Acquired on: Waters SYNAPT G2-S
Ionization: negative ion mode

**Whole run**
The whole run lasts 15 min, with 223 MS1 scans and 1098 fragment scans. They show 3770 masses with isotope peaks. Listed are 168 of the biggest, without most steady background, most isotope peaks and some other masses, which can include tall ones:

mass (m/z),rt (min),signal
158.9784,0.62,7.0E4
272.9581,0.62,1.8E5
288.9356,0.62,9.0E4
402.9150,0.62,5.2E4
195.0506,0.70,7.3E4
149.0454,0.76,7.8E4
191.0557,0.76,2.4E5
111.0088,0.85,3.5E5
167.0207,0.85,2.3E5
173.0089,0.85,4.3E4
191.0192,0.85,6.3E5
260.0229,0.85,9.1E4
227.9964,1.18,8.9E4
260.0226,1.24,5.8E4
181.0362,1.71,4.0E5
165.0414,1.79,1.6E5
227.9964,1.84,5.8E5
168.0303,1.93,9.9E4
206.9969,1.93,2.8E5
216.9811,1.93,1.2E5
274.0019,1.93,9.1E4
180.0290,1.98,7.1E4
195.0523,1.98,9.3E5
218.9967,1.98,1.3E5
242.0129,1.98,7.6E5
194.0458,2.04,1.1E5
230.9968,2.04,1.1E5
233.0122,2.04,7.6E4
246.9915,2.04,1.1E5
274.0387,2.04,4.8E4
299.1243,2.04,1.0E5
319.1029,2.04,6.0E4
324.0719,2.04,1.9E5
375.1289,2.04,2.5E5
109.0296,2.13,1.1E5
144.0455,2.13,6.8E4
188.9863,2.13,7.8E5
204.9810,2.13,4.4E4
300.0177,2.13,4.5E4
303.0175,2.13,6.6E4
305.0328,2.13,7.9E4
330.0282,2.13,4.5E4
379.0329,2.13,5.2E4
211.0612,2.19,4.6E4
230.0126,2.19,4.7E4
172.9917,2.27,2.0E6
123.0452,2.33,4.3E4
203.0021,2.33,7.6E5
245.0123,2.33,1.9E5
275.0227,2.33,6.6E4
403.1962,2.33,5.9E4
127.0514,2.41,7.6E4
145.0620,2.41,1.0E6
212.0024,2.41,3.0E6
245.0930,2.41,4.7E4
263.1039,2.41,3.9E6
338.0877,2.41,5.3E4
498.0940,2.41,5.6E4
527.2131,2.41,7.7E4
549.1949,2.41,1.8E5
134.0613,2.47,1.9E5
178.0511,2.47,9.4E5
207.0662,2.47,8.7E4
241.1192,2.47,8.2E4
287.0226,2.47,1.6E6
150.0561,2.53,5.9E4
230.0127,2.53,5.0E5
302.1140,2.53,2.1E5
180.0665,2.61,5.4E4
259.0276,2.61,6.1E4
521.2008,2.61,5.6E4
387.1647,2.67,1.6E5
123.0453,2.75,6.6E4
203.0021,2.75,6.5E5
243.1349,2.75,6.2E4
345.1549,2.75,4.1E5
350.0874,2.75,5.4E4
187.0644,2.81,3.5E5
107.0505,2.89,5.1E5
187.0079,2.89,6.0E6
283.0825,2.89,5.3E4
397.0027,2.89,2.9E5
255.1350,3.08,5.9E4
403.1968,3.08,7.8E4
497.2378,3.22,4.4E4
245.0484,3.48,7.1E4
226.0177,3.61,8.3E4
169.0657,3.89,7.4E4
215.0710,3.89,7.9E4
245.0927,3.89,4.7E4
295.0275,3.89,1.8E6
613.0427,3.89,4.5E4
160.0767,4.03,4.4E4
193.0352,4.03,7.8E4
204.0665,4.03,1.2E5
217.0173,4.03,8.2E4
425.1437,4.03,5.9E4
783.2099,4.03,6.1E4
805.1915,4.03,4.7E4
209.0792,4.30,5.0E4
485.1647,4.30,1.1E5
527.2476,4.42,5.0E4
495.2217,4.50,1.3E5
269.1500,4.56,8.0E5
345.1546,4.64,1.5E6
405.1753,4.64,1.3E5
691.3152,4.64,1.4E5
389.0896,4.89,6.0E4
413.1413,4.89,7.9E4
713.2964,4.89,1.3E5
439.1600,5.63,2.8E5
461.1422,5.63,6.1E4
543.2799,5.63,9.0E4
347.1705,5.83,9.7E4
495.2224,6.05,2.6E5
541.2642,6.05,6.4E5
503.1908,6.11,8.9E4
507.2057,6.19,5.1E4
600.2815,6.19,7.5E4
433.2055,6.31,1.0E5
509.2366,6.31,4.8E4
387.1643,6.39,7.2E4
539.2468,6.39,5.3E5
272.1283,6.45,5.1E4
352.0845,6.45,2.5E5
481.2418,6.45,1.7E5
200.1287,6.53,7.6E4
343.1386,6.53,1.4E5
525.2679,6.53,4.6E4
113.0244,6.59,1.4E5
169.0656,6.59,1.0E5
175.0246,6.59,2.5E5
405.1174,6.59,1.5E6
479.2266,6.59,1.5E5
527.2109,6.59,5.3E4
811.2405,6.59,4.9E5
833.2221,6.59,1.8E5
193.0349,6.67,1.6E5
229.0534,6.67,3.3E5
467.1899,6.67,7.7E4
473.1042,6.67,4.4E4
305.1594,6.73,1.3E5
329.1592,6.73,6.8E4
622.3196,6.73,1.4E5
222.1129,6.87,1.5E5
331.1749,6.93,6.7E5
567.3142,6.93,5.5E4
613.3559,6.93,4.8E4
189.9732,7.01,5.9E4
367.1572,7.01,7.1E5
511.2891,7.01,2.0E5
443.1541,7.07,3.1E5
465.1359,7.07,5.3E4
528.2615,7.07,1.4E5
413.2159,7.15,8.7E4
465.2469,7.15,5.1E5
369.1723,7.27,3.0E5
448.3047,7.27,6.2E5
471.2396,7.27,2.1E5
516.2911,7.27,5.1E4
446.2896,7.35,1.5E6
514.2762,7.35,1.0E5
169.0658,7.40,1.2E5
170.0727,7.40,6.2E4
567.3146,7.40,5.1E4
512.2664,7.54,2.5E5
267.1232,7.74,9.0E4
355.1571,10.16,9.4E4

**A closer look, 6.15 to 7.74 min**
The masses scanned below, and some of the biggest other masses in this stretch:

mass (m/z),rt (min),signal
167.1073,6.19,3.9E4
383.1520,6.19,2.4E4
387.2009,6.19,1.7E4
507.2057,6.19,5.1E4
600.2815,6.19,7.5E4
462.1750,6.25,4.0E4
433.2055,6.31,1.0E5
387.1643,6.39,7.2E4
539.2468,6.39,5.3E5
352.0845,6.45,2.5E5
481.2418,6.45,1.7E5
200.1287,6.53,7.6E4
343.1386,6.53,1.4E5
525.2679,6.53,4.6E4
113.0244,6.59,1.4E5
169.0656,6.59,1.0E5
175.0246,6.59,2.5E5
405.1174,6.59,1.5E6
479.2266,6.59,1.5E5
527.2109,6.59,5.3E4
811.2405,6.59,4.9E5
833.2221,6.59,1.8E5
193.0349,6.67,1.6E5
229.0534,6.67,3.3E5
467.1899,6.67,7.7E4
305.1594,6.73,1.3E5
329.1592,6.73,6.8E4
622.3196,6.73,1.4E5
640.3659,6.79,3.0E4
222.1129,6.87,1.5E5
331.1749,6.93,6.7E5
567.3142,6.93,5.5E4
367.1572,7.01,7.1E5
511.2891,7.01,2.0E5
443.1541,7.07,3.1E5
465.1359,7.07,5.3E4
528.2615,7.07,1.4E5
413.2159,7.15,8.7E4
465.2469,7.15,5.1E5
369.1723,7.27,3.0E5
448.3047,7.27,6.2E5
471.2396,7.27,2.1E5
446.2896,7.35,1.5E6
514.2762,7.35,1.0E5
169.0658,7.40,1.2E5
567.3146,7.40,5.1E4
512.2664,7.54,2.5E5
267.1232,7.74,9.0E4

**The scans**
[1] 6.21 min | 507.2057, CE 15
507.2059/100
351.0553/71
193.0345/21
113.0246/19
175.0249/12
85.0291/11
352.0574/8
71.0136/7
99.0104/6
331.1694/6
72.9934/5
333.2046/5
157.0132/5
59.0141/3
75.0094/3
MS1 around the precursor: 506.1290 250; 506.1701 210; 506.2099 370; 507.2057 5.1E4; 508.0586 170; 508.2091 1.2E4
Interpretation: Likely formula C22H36O13 ([M-H]-, ion C22H35O13-).
Fragment ions:
59.0141: C2H3O2-
71.0136: C3H3O2-
72.9934: C2HO3-
75.0094: C2H3O3-
85.0291: C4H5O2-
113.0246: C5H5O3-
157.0132: C6H5O5-
175.0249: C6H7O6-
193.0345: C6H9O7-
333.2046: C20H29O4-
351.0553: C12H15O12-
507.2059: C22H35O13- (precursor)

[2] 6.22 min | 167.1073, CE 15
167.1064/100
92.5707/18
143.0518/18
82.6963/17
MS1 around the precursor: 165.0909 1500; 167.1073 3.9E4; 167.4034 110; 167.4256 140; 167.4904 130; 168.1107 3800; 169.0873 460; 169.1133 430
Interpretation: Composition C10H15O2-; not identified further. This scan alone may not settle the call.

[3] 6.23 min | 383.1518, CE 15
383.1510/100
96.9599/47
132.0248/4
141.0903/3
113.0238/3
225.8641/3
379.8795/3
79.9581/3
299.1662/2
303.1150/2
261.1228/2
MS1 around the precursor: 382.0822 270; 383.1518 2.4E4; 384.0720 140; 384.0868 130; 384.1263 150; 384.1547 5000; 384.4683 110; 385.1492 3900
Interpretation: Likely formula C19H28O6S ([M-H]-, ion C19H27O6S-). Class: Steroids and steroid derivatives. This scan alone may not settle the call.
Ranked candidates for C19H28O6S [M-H]-:
3beta-sulfooxy-16alpha-hydroxy-androst-5-en-17-one, CC12CCC3C(CC=C4CC(OS(=O)(=O)O)CCC43C)C1CC(O)C2=O: 0.20
CC12CCC3C(C(O)C=C4CC(OS(=O)(=O)O)CCC43C)C1CCC2=O: 0.06
CC12CCC3C(CC=C4CC(O)(OS(=O)(=O)O)CCC43C)C1CCC2=O: 0.05
11-ketoetiocholanolone sulfate, CC12CC(=O)C3C(CCC4CC(OS(=O)(=O)O)CCC43C)C1CCC2=O: 0.05
19-hydroxy-17-oxoandrost-5-en-3-yl sulfuric acid, CC12CCC3C(CC=C4CC(OS(=O)(=O)O)CCC43CO)C1CCC2=O: 0.04
other: 0.60
Fragment ions:
96.9599: HO4S-
113.0238: C5H5O3-
299.1662: C19H23O3-
383.1510: C19H27O6S- (precursor)

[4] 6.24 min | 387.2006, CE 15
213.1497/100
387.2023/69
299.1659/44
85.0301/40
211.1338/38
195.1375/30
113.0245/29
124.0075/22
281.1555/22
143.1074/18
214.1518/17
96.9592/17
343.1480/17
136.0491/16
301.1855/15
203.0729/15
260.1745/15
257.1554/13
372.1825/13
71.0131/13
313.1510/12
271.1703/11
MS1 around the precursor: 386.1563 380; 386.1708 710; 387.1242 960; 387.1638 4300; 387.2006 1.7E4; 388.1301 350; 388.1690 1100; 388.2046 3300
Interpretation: Best ion formula, uncertain: C19H31O8-. This scan alone may not settle the call.
Fragment ions:
71.0131: C3H3O2-
85.0301: C4H5O2-
113.0245: C5H5O3-
143.1074: C8H15O2-
195.1375: C12H19O2-
203.0729: C12H11O3-
211.1338: C12H19O3-
213.1497: C12H21O3-
257.1554: C17H21O2-
271.1703: C18H23O2-
387.2023: C19H31O8- (precursor)

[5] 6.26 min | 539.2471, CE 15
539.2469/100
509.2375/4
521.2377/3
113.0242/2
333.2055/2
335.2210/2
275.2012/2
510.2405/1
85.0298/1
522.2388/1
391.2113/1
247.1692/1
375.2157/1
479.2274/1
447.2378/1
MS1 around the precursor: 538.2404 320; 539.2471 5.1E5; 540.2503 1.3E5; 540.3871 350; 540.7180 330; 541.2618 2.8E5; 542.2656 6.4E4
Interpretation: Mass differences fit H2O to 521.2377, CH2O to 509.2375, C2H4O2 to 479.2274. Tentative formulas, best first: C31H39O6S-, score 0.33; C22H39N2O13-, score 0.31; C34H35O6-, score 0.14. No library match.

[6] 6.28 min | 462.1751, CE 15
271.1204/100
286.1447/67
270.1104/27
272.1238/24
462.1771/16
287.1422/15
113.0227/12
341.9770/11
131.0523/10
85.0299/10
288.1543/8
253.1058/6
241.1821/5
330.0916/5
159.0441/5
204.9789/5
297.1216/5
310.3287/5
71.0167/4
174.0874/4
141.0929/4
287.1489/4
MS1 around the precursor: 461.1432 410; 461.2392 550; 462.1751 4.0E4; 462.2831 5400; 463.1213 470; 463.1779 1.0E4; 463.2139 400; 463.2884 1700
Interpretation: Best ion formula, uncertain: C23H28NO9-.
Fragment ions:
85.0299: C4H5O2-
141.0929: C8H13O2-
159.0441: C10H7O2-
271.1204: C13H19O6-
286.1447: C17H20NO3-
287.1422: C21H19O-
462.1771: C23H28NO9- (precursor)

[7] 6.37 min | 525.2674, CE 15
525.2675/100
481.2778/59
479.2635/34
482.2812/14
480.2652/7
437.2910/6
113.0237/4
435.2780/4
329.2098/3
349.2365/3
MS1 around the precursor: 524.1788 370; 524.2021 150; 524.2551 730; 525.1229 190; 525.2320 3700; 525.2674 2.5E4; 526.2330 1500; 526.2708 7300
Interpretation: Best ion formula, uncertain: C27H41O10-. This scan alone may not settle the call.
Fragment ions:
113.0237: C5H5O3-
329.2098: C21H29O3-
349.2365: C21H33O4-
435.2780: C25H39O6- loss of C2H2O4
437.2910: C25H41O6- loss of C2O4
479.2635: C26H39O8- loss of CH2O2
481.2778: C26H41O8- loss of CO2
525.2675: C27H41O10- (precursor)

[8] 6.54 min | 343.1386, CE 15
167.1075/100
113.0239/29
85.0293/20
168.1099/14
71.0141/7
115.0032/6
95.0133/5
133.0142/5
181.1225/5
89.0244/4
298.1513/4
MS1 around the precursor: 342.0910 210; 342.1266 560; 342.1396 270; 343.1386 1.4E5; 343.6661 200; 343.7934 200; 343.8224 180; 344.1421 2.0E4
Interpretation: Likely formula C16H24O8 ([M-H]-, ion C16H23O8-). This scan alone may not settle the call.
Fragment ions:
71.0141: C3H3O2-
85.0293: C4H5O2-
89.0244: C3H5O3-
95.0133: C5H3O2-
113.0239: C5H5O3-
115.0032: C4H3O4-
133.0142: C4H5O5-
167.1075: C10H15O2-
181.1225: C11H17O2-

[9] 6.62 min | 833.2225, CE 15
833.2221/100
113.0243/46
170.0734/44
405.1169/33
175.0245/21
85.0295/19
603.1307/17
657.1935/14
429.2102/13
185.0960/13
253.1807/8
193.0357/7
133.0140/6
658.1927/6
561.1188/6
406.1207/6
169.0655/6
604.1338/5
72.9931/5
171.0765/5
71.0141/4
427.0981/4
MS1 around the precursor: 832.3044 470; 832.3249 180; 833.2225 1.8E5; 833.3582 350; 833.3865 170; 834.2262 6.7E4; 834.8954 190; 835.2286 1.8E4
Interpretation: Mass differences fit C6H8O6 to 657.1935. Formula: undetermined. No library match.

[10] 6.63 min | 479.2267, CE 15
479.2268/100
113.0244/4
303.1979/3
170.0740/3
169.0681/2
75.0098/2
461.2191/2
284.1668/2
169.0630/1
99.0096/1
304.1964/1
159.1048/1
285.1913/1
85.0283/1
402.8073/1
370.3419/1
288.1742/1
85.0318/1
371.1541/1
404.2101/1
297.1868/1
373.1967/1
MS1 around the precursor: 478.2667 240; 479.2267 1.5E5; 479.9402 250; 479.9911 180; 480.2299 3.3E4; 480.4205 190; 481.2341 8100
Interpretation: Best ion formula, uncertain: C25H35O9-. This scan alone may not settle the call.
Fragment ions:
75.0098: C2H3O3-
85.0283: C4H5O2-
99.0096: C4H3O3-
113.0244: C5H5O3-
297.1868: C20H25O2-
303.1979: C19H27O3-
461.2191: C25H33O8- loss of H2O
479.2268: C25H35O9- (precursor)

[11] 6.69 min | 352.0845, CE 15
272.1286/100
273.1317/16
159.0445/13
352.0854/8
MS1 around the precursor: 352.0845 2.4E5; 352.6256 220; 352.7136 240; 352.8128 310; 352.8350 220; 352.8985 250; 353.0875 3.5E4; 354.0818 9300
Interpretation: Likely formula C16H19NO6S ([M-H]-, ion C16H18NO6S-).
Fragment ions:
159.0445: C10H7O2-
272.1286: C16H18NO3- loss of SO3
352.0854: C16H18NO6S- (precursor)

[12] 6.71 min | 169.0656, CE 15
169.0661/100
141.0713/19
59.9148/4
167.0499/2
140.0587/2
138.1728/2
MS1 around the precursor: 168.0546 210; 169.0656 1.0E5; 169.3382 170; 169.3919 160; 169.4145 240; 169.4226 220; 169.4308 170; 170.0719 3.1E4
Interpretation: Likely formula C12H10O ([M-H]-, ion C12H9O-).
Ranked candidates for C12H10O [M-H]-:
1,2-dihydroacenaphthylen-3-ol, Oc1ccc2cccc3c2c1CC3: 0.04
bicyclo[5.4.1]dodeca-1(11),2,5,7,9-pentaen-4-one, O=C1C=CC2=CC=CC=C(C=C1)C2: 0.04
1,2-dihydroacenaphthylen-5-ol, Oc1ccc2c3c(cccc13)CC2: 0.04
1,2-dihydrocyclobuta[b]naphthalen-3-ol, Oc1c2c(cc3ccccc13)CC2: 0.04
bicyclo[4.4.1]undeca-1(10),2,4,6,8-pentaene-3-carbaldehyde, O=CC1=CC2=CC=CC=C(C=C1)C2: 0.04
other: 0.80
Fragment ions:
141.0713: C11H9- loss of CO
169.0661: C12H9O- (precursor)

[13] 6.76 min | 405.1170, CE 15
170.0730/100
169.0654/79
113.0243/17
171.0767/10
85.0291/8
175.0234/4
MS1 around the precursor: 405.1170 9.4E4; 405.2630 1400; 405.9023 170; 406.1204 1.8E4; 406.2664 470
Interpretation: Tentative formulas, best first: C19H16F3N4O3-, score 0.25. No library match.

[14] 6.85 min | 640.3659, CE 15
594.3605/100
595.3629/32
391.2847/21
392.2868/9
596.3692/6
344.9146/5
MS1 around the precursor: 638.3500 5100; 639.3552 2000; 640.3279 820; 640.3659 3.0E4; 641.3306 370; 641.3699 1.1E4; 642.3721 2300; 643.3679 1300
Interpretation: Composition C33H54NO11-; not identified further. Class: Steroids and steroid derivatives.
Fragment ions:
391.2847: C24H39O4-
594.3605: C32H52NO9- loss of CH2O2

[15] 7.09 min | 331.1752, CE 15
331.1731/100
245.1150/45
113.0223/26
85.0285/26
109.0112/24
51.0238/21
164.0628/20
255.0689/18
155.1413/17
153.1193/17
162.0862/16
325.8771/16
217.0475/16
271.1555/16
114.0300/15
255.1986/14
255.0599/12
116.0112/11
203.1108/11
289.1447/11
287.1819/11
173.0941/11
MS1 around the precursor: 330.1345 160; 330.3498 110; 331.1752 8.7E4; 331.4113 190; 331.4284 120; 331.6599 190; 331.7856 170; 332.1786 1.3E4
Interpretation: Best ion formula, uncertain: C16H27O7-. Much of the strong signal is not assigned to this ion.

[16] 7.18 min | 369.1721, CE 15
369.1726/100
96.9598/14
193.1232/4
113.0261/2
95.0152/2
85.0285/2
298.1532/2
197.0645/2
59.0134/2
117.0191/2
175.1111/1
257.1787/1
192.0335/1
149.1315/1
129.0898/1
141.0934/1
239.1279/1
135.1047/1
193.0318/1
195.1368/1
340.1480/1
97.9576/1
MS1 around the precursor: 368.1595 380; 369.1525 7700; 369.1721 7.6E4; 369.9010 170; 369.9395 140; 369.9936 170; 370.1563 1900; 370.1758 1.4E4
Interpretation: Likely epiandrosterone sulfate, CC12CCC3C(CCC4CC(OS(=O)(=O)O)CCC43C)C1CCC2=O (C19H30O5S, [M-H]-). Class: Steroids and steroid derivatives. This scan alone may not settle the call.
Ranked candidates for C19H30O5S [M-H]-:
epiandrosterone sulfate, CC12CCC3C(CCC4CC(OS(=O)(=O)O)CCC43C)C1CCC2=O: 0.73
4-androsten-3beta,17beta-diol 17-sulfate, CC12CCC(O)C=C1CCC1C2CCC2(C)C(OS(=O)(=O)O)CCC12: 0.04
other: 0.23
Fragment ions:
59.0134: C2H3O2-
85.0285: C4H5O2-
95.0152: C5H3O2-
96.9598: HO4S- hydrogen sulfate
117.0191: C4H5O4-
141.0934: C8H13O2-
193.0318: C10H9O2S-
193.1232: C12H17O2-
197.0645: C10H13O2S-
239.1279: C13H19O4-
369.1726: C19H29O5S- (precursor)

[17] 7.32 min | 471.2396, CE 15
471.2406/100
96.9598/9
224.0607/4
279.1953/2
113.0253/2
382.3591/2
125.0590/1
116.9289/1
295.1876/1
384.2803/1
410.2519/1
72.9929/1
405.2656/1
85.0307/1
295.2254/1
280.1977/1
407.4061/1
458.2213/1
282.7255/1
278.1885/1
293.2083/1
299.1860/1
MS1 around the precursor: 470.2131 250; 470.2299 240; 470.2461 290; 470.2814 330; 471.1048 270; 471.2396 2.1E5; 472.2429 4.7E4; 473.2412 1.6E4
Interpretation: Likely formula C24H40O7S ([M-H]-, ion C24H39O7S-). Class: Steroids and steroid derivatives. This scan alone may not settle the call.
Ranked candidates for C24H40O7S [M-H]-:
Ursodeoxycholic acid 3-sulfate, CC(CCC(=O)O)C1CCC2C3C(O)CC4CC(OS(=O)(=O)O)CCC4(C)C3CCC12C: 0.04
3-Ketopetromyzonol sulfate, CC(CCCOS(=O)(=O)O)C1CCC2C3C(O)CC4CC(=O)CCC4(C)C3CC(O)C12C: 0.04
deoxycholic acid 12-sulfate, CC(CCC(=O)O)C1CCC2C3CCC4CC(O)CCC4(C)C3CC(OS(=O)(=O)O)C12C: 0.04
Chenodeoxycholic acid sulfate, CC(CCC(=O)O)C1CCC2C3C(OS(=O)(=O)O)CC4CC(O)CCC4(C)C3CCC12C: 0.03
other: 0.85
Fragment ions:
72.9929: C2HO3-
85.0307: C4H5O2-
96.9598: HO4S-
113.0253: C5H5O3-
279.1953: C17H27O3-
299.1860: C16H27O5-
405.2656: C24H37O5- loss of H2O2S
471.2406: C24H39O7S- (precursor)

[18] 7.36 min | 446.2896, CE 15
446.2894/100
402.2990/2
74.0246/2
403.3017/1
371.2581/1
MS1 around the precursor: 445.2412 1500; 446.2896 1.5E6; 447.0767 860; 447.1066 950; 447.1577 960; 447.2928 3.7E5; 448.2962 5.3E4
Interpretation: Composition C26H40NO5-; not identified further.
Fragment ions:
74.0246: C2H4NO2-
371.2581: C24H35O3- loss of C2H5NO2
402.2990: C25H40NO3- loss of CO2
446.2894: C26H40NO5- (precursor)

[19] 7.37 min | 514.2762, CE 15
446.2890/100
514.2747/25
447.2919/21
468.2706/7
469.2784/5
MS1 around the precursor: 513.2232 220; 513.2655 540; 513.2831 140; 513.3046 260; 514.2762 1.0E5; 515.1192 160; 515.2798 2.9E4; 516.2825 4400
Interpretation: Composition C27H41NNaO7-; not identified further. Class: Steroids and steroid derivatives. This ion alone may not settle the call.
Fragment ions:
468.2706: C26H39NNaO5- loss of CH2O2
514.2747: C27H41NNaO7- (precursor)

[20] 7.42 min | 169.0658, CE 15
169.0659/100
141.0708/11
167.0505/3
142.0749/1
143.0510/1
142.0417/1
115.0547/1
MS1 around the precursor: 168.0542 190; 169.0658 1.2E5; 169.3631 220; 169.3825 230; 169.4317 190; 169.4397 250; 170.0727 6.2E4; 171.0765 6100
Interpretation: Composition C12H9O-; not identified further.
Fragment ions:
115.0547: C9H7- loss of C3H2O
141.0708: C11H9- loss of CO
143.0510: C10H7O- loss of C2H2
169.0659: C12H9O- (precursor)

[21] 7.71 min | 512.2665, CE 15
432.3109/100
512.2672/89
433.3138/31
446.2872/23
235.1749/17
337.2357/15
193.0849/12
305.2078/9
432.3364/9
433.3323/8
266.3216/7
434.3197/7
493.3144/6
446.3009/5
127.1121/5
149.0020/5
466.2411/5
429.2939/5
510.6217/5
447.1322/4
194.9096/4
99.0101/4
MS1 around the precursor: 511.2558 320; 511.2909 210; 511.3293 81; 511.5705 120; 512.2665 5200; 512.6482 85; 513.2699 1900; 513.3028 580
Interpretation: Tentatively Sulfoglycolithocholic acid, CC(CCC(=O)NCC(=O)O)C1CCC2C3CCC4CC(OS(=O)(=O)O)CCC4(C)C3CCC12C (C26H43NO7S, [M-H]-). Class: Steroids and steroid derivatives.
Ranked candidates for C26H43NO7S [M-H]-:
Sulfoglycolithocholic acid, CC(CCC(=O)NCC(=O)O)C1CCC2C3CCC4CC(OS(=O)(=O)O)CCC4(C)C3CCC12C: 0.56
other: 0.44
Fragment ions:
99.0101: C4H3O3-
127.1121: C8H15O-
235.1749: C12H27O2S-
337.2357: C20H33O4-
432.3109: C26H42NO4- loss of SO3
512.2672: C26H42NO7S- (precursor)

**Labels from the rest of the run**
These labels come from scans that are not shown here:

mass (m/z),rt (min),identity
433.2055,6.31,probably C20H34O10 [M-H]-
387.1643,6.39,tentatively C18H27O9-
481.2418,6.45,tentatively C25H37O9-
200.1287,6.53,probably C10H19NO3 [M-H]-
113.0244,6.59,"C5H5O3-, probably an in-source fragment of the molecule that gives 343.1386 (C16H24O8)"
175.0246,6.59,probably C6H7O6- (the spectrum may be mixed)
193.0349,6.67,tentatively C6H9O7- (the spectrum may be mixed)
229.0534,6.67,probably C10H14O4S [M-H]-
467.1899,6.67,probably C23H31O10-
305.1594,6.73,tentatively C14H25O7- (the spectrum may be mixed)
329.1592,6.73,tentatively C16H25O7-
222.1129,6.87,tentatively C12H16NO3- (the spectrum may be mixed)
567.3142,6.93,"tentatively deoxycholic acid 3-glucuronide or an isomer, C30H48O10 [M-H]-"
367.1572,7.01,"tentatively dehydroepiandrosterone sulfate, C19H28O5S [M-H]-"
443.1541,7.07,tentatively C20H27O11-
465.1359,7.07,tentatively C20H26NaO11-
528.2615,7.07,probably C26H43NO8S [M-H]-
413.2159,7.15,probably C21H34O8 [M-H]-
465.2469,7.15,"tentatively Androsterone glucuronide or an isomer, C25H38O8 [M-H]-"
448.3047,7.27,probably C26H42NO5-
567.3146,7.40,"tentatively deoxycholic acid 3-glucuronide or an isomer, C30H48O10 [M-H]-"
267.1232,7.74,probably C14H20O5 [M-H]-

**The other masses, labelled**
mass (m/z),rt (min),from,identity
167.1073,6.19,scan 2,probably C10H15O2-
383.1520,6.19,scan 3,probably C19H28O6S [M-H]-
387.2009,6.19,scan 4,tentatively C19H31O8-
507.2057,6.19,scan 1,probably C22H36O13 [M-H]-
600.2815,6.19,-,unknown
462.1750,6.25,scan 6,tentatively C23H28NO9-
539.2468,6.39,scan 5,unknown
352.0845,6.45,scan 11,probably C16H19NO6S [M-H]-
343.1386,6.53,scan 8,probably C16H24O8 [M-H]-
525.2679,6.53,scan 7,tentatively C27H41O10-
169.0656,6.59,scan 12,probably C12H10O [M-H]-
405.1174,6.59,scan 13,unknown
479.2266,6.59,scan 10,tentatively C25H35O9-
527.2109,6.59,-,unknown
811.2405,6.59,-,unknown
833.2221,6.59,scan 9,unknown
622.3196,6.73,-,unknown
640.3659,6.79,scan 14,C33H54NO11-
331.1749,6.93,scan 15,tentatively C16H27O7- (the spectrum may be mixed)
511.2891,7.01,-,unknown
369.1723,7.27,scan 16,"likely epiandrosterone sulfate, C19H30O5S [M-H]-"
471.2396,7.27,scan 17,probably C24H40O7S [M-H]-
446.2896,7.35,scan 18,C26H40NO5-
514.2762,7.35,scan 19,probably C27H41NNaO7-
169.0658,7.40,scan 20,C12H9O-
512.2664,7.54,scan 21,"tentatively Sulfoglycolithocholic acid, C26H43NO7S [M-H]-"

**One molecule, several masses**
- At 6.53 min, 2 masses probably come from one molecule, C16H24O8: 343.1386 [M-H]- and 113.0244 fragment.